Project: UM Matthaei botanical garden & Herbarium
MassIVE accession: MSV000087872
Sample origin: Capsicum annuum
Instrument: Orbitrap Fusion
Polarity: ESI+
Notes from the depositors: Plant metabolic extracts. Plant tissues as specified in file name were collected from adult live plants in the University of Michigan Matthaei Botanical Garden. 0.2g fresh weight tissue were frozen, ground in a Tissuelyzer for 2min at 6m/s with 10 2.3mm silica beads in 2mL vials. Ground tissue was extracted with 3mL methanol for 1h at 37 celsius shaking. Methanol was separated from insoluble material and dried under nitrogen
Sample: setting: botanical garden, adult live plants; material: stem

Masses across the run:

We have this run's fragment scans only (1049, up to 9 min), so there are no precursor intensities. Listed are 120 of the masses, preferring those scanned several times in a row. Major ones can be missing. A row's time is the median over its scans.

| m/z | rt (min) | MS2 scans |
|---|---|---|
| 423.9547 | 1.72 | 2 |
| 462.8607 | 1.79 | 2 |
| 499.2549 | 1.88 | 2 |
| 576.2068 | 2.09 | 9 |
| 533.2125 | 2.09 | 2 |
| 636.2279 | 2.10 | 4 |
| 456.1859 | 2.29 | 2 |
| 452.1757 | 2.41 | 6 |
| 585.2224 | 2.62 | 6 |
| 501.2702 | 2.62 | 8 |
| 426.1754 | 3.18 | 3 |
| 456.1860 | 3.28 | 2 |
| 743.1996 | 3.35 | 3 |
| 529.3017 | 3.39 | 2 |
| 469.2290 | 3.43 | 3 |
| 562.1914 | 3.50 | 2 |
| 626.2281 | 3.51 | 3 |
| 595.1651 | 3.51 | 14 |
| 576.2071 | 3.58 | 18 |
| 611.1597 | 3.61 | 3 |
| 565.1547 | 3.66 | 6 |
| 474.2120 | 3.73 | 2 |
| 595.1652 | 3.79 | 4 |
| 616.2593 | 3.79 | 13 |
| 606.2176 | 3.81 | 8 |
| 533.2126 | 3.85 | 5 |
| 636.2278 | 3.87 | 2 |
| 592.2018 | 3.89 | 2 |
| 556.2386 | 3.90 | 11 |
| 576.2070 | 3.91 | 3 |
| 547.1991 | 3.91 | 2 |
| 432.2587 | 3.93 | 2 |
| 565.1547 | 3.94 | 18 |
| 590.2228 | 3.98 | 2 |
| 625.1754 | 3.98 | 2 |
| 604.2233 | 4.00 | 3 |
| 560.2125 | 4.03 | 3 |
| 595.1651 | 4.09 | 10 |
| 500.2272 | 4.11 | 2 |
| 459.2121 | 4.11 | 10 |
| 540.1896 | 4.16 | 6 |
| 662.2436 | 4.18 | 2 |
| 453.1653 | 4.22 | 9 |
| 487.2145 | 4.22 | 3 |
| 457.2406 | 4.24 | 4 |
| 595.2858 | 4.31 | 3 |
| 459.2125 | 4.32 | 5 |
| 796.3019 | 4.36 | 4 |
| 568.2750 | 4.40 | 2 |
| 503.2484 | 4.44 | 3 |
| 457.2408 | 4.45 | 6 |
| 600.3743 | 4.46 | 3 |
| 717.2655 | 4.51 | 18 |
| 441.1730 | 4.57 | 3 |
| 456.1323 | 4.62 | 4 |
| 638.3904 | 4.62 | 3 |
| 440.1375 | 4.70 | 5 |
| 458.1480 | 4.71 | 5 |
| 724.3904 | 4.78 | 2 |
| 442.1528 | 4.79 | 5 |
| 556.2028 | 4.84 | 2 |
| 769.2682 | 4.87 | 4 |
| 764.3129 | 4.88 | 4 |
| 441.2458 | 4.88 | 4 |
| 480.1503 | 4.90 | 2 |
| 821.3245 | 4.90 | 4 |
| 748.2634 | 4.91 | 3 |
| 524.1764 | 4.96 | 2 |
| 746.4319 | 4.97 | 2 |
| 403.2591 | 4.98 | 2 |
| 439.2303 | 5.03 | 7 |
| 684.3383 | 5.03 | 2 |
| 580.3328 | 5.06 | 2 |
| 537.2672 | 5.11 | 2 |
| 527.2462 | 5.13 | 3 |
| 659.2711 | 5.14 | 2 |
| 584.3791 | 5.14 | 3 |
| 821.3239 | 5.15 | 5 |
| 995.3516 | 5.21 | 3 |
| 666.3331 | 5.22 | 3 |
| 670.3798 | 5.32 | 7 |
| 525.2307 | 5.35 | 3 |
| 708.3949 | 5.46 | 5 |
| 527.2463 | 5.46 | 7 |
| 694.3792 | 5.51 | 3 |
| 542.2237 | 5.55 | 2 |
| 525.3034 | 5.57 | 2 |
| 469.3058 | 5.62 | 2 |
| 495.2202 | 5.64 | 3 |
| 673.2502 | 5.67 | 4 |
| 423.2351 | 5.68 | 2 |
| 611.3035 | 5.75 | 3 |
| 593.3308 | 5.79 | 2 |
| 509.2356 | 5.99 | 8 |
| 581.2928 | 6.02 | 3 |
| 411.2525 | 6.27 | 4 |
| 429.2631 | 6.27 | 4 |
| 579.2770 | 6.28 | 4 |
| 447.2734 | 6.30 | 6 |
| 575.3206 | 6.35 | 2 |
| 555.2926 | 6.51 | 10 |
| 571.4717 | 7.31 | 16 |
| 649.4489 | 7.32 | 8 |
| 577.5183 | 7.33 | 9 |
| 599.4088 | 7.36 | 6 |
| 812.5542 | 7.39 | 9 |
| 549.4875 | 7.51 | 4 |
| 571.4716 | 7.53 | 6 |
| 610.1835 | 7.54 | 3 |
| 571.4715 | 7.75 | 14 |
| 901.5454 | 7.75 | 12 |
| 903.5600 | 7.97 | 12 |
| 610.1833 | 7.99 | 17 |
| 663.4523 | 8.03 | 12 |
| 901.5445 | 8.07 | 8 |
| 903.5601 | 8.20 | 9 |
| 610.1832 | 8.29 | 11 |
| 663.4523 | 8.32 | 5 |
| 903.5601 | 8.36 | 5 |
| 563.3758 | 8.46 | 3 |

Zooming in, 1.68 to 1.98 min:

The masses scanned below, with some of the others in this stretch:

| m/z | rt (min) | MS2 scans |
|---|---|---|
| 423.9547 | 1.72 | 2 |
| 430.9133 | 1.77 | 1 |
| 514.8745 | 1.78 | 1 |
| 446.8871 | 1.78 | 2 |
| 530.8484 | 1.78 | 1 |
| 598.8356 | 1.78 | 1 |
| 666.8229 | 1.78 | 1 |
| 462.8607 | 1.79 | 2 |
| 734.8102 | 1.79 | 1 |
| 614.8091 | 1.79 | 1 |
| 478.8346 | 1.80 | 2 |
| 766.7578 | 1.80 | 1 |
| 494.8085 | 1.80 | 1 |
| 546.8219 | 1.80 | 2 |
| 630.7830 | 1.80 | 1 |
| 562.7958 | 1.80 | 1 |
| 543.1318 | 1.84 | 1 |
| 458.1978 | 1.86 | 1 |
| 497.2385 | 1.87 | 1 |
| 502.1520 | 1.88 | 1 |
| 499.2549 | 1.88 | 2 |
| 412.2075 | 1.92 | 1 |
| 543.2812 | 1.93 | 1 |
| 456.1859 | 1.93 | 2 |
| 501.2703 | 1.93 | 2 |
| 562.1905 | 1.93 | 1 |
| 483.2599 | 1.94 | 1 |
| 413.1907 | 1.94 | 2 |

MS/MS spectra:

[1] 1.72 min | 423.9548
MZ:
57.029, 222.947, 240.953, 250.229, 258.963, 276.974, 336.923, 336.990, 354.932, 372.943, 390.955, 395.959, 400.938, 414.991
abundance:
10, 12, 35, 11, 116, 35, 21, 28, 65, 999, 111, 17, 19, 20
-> Likely inorganic or metal-containing ion.

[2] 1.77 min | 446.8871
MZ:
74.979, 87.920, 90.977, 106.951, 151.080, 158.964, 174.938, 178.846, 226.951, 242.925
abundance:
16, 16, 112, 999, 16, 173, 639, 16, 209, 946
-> Likely inorganic or metal-containing ion.

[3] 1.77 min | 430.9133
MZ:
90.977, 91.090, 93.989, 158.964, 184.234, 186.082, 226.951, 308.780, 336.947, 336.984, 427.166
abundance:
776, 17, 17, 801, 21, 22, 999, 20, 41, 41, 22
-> Likely salt cluster ion.

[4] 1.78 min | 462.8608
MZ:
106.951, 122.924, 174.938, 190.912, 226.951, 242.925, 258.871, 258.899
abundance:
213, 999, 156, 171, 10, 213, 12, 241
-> Likely inorganic or metal-containing ion.

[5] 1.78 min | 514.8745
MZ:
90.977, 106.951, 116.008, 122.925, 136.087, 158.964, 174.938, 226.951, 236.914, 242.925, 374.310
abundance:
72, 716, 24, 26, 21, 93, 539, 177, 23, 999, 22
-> Likely inorganic or metal-containing ion.

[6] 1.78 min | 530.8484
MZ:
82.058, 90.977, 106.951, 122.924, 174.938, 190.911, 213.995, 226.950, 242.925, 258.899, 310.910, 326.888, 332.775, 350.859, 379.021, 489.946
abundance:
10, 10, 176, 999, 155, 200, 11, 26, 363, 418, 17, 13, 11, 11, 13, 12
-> Likely inorganic or metal-containing ion.

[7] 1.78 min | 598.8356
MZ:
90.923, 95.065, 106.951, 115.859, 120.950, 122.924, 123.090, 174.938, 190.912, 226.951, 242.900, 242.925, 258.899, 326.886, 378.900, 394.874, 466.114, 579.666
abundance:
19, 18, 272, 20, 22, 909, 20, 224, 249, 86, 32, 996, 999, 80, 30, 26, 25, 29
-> Likely inorganic or metal-containing ion.

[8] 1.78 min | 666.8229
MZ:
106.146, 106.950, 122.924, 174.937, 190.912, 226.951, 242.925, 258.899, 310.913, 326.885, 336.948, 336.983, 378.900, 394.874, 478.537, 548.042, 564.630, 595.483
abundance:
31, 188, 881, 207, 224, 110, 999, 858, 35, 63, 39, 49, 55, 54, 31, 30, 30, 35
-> Likely inorganic or metal-containing ion.

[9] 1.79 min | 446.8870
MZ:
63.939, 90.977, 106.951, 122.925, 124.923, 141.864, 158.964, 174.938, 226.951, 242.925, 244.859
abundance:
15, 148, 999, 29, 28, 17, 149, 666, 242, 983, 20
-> Likely inorganic or metal-containing ion.

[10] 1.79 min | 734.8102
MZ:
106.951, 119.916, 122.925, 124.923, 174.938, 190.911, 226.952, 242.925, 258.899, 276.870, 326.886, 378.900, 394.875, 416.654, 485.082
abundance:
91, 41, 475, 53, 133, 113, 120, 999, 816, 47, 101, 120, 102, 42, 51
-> Reads as salt cluster ion (C10O10F15Na4K2+).

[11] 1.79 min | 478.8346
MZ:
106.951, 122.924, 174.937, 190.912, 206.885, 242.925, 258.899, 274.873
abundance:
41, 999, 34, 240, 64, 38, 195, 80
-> Likely inorganic or metal-containing ion.

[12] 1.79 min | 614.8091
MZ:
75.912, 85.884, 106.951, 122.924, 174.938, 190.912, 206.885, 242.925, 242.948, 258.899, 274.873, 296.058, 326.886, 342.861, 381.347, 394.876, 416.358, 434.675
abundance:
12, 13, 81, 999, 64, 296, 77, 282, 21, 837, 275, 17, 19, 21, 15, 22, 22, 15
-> Likely inorganic or metal-containing ion.

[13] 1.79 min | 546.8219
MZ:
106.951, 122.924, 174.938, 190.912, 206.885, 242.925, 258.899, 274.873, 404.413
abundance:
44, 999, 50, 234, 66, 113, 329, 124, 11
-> Likely inorganic or metal-containing ion.

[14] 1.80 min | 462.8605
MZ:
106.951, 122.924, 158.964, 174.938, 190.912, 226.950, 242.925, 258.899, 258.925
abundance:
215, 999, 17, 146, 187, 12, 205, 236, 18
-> Likely inorganic or metal-containing ion.

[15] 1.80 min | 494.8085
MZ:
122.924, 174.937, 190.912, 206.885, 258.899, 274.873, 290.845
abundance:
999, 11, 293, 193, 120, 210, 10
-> Likely inorganic or metal-containing ion.

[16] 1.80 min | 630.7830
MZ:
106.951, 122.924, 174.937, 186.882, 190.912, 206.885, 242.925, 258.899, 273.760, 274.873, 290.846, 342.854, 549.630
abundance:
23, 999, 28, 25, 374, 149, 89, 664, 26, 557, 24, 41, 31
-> Likely inorganic or metal-containing ion.

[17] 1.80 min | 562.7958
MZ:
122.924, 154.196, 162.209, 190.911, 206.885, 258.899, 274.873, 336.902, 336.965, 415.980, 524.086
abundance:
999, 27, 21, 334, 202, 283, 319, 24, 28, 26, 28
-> Likely inorganic or metal-containing ion.

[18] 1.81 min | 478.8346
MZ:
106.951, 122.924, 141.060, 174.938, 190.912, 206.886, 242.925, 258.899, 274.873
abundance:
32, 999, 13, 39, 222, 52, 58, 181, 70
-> Likely inorganic or metal-containing ion.

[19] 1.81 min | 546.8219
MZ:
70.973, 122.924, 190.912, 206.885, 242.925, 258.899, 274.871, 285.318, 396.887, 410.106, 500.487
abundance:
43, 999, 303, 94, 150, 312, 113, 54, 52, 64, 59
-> Likely inorganic or metal-containing ion.

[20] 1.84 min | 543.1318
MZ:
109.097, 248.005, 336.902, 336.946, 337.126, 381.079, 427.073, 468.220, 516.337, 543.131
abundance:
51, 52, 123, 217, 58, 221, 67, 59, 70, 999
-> Ion formula probably C21H28NaO15+. This scan alone may not settle the call.

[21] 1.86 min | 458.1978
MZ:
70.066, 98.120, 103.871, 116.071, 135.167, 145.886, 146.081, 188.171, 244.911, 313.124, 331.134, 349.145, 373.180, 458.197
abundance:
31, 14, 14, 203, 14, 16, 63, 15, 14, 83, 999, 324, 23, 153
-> Low-mass fragments fit 146.081 C6H12NO3+, 116.071 C5H10NO2+. Ranked ion formulas (unconfirmed): C16H32N3O12+ 0.17.

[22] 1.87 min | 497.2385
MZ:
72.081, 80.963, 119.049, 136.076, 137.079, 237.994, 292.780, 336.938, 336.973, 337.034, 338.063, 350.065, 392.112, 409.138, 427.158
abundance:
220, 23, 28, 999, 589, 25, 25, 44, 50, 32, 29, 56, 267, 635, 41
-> Ion formula probably C26H33N4O6+.
Assigned peaks: 409.138 C22H21N2O6+ (C4H12N2 lost) | 136.076 C8H10NO+ | 72.081 C4H10N+

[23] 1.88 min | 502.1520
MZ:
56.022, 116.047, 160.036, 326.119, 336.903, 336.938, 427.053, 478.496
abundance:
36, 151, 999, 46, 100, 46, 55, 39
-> Ranked ion formulas (unconfirmed): C25H28NO8S+ 0.45.

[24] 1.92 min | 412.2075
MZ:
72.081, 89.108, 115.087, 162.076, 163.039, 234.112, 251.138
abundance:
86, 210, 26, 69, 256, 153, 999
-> Likely formula C19H29N3O7 ([M+H]+, ion C19H30N3O7+).
Assigned peaks: 251.138 C13H19N2O3+ | 234.112 C13H16NO3+ | 163.039 C9H7O3+ | 162.076 C6H12NO4+ | 89.108 C4H13N2+ | 72.081 C4H10N+

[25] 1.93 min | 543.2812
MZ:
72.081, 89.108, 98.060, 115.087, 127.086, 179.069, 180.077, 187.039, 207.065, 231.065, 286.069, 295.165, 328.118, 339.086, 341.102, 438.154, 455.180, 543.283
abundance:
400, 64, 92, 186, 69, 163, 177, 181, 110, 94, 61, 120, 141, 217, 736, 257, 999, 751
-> Low-mass fragments fit 127.086 C6H11N2O+, 115.087 C5H11N2O+, 98.060 C5H8NO+, 89.108 C4H13N2+.

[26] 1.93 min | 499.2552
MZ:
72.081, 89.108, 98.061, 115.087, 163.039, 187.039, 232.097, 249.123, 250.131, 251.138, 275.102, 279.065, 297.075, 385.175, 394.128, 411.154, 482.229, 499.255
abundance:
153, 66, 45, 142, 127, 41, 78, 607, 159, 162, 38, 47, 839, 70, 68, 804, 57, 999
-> Low-mass fragments fit 115.087 C5H11N2O+, 89.108 C4H13N2+. Ranked ion formulas (unconfirmed): C26H35N4O6+ 0.44.

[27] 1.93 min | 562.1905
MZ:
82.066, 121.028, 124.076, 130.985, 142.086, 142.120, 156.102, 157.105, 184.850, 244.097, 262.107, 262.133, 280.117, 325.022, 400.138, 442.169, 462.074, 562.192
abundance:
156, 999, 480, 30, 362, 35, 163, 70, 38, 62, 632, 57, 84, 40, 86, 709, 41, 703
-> Likely formula C27H31NO12 ([M+H]+, ion C27H32NO12+). Likely class: Benzene and substituted derivatives.
Assigned peaks: 562.192 C27H32NO12+ precursor | 442.169 C20H28NO10+ | 400.138 C21H22NO7+ | 280.117 C14H18NO5+ | 262.107 C14H16NO4+ | 244.097 C14H14NO3+ | 156.102 C8H14NO2+ | 142.086 C7H12NO2+ | 124.076 C7H10NO+ | 121.028 C7H5O2+ | 82.066 C5H8N+

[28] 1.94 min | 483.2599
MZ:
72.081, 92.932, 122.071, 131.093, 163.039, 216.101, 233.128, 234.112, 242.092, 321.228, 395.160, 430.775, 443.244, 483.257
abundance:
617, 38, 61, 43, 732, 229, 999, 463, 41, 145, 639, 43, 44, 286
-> Composition C26H35N4O5+; not identified further. This ion alone may not settle the call.
Assigned peaks: 483.257 C26H35N4O5+ precursor | 395.160 C22H23N2O5+ (C4H12N2 lost) | 321.228 C17H29N4O2+ | 242.092 C13H12N3O2+ | 234.112 C13H16NO3+ | 233.128 C13H17N2O2+ | 216.101 C13H14NO2+ | 163.039 C9H7O3+ | 131.093 C4H11N4O+ | 122.071 C6H8N3+ | 72.081 C4H10N+

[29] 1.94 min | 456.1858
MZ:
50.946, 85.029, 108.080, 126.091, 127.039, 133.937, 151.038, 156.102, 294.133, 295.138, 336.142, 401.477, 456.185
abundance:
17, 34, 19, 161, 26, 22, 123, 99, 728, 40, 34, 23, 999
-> Likely formula C21H29NO10 ([M+H]+, ion C21H30NO10+).
Assigned peaks: 456.185 C21H30NO10+ precursor | 294.133 C15H20NO5+ | 156.102 C8H14NO2+ | 151.038 C8H7O3+ | 126.091 C7H12NO+ | 85.029 C4H5O2+

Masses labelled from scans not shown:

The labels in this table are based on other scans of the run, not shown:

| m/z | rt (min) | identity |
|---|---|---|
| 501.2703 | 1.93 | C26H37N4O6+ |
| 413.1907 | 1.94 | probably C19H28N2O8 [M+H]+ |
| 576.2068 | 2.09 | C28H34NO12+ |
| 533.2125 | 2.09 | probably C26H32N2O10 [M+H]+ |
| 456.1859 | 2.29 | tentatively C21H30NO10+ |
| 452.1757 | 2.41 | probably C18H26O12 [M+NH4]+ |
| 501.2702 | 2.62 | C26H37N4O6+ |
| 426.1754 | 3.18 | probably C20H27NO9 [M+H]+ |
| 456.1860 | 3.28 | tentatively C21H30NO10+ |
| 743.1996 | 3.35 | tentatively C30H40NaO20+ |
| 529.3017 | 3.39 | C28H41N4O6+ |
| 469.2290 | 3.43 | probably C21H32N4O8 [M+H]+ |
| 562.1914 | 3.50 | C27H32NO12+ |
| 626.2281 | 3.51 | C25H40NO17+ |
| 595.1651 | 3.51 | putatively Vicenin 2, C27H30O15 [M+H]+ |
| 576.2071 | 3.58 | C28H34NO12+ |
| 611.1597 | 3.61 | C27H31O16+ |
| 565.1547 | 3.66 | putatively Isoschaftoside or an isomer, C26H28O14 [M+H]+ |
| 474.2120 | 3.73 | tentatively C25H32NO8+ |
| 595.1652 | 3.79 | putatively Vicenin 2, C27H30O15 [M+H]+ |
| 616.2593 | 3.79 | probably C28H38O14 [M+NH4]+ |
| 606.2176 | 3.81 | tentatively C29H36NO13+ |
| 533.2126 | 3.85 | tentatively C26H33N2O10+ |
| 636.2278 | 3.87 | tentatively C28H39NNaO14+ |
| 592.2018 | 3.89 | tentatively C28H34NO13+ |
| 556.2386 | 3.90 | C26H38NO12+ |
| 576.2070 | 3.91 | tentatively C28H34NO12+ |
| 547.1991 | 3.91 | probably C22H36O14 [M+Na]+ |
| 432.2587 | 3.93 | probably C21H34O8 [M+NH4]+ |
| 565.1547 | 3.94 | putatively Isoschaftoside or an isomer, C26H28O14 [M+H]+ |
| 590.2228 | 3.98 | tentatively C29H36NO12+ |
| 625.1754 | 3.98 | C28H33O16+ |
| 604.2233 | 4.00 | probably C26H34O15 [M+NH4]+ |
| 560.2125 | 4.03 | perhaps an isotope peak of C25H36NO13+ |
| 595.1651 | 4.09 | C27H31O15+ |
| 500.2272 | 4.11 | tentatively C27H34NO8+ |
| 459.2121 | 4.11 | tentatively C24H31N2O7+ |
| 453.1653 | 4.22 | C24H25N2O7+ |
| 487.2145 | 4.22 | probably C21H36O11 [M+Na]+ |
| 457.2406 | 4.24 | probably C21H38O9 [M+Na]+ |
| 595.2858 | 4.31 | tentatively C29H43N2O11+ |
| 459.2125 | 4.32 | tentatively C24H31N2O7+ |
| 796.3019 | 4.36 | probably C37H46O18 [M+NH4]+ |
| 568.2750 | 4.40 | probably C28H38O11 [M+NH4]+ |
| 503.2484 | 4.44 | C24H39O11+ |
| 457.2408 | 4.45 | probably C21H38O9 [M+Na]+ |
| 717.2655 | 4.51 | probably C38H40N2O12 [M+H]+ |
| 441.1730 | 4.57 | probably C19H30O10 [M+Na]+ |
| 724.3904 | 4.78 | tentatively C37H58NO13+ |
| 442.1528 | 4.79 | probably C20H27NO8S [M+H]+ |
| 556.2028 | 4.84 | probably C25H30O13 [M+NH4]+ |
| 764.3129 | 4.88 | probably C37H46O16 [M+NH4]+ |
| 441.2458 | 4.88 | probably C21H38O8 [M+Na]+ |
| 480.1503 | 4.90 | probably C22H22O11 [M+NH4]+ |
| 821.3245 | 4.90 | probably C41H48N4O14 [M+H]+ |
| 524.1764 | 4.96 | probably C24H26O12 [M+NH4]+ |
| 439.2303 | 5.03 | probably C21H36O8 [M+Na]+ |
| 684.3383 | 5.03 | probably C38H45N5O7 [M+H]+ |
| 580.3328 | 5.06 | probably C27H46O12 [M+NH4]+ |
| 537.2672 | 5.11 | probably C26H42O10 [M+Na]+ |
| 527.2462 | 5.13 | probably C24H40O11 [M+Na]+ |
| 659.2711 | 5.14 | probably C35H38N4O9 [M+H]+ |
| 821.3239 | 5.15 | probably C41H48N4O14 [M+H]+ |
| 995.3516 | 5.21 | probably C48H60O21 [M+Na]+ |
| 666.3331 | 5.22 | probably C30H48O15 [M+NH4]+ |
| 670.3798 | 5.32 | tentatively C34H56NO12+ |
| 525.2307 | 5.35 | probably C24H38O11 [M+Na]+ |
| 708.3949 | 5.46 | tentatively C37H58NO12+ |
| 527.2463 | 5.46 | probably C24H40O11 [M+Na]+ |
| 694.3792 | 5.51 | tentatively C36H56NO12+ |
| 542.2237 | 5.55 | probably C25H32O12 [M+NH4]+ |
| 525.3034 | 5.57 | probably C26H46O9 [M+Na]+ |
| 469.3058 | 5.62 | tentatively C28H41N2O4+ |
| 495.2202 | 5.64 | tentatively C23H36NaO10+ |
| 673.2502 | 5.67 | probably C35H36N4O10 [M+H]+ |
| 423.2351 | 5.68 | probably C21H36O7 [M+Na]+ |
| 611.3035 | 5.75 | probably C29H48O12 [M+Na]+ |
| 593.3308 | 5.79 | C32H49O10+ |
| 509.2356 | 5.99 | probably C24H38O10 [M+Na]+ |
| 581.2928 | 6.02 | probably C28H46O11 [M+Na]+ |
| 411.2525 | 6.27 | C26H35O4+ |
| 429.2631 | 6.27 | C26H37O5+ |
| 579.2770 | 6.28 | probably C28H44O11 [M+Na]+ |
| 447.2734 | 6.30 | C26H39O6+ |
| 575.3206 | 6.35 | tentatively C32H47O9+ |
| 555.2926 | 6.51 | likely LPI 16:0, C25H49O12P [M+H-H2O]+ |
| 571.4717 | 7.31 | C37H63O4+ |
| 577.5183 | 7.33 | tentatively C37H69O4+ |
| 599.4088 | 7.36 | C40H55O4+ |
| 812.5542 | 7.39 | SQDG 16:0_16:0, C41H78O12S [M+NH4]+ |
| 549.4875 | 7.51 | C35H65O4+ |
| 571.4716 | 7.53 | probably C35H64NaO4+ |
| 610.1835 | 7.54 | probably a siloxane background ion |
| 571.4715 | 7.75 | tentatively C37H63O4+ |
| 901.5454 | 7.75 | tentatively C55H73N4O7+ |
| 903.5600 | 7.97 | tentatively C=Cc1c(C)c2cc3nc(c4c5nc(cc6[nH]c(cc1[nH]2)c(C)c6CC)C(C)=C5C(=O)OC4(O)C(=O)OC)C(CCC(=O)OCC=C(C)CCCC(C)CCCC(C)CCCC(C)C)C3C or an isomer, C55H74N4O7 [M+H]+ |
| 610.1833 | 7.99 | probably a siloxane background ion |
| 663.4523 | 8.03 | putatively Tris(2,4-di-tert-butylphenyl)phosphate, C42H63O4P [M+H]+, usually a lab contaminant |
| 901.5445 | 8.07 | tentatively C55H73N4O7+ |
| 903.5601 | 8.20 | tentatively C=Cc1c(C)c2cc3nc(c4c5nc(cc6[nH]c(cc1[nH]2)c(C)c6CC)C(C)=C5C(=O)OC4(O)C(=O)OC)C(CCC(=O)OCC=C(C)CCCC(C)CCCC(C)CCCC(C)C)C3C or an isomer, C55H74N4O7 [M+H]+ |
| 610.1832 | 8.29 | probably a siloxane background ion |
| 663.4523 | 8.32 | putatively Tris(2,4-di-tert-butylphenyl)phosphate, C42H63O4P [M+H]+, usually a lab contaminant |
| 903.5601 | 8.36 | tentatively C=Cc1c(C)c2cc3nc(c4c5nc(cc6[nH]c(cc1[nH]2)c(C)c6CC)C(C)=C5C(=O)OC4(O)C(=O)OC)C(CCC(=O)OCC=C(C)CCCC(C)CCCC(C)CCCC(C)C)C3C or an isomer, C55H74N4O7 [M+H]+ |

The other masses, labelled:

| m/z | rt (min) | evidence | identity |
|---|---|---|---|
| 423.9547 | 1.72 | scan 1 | probably an inorganic or metal-containing ion |
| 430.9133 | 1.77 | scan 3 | probably a salt cluster ion |
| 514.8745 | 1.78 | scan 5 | probably an inorganic or metal-containing ion |
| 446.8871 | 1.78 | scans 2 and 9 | probably an inorganic or metal-containing ion |
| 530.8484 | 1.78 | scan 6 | probably an inorganic or metal-containing ion |
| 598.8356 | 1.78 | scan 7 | probably an inorganic or metal-containing ion |
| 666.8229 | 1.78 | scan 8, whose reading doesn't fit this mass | unassigned |
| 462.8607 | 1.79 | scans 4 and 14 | probably an inorganic or metal-containing ion |
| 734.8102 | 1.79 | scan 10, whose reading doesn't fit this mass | unassigned |
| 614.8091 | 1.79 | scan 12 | probably an inorganic or metal-containing ion |
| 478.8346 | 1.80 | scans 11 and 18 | probably an inorganic or metal-containing ion |
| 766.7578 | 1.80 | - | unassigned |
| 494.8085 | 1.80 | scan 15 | probably an inorganic or metal-containing ion |
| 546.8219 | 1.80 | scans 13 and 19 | probably an inorganic or metal-containing ion |
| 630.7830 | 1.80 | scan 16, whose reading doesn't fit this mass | unassigned |
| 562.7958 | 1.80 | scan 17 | probably an inorganic or metal-containing ion |
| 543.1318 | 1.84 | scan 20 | tentatively C21H28NaO15+ |
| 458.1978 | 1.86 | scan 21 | unassigned |
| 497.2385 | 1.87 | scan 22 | tentatively C26H33N4O6+ |
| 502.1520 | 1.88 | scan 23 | unassigned |
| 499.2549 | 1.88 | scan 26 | unassigned |
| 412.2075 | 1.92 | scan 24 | probably C19H29N3O7 [M+H]+ |
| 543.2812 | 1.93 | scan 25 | unassigned |
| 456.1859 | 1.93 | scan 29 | probably C21H29NO10 [M+H]+ |
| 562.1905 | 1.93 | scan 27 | probably C27H31NO12 [M+H]+ |
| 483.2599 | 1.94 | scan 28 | probably C26H35N4O5+ |
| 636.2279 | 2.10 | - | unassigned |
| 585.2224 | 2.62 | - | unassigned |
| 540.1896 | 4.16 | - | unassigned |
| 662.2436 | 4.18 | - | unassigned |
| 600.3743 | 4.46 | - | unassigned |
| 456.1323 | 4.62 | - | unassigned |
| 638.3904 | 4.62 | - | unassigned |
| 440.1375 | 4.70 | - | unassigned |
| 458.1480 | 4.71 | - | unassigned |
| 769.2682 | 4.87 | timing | probably [M+Na]+ of the molecule that gives 764.3129 (C37H46O16) |
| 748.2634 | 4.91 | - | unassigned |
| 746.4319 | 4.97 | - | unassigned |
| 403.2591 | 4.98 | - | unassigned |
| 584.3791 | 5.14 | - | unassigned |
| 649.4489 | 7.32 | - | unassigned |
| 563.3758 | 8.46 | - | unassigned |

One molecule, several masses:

- At 4.88 min, 2 masses probably come from one molecule, C37H46O16: 764.3129 [M+NH4]+ and 769.2682 [M+Na]+.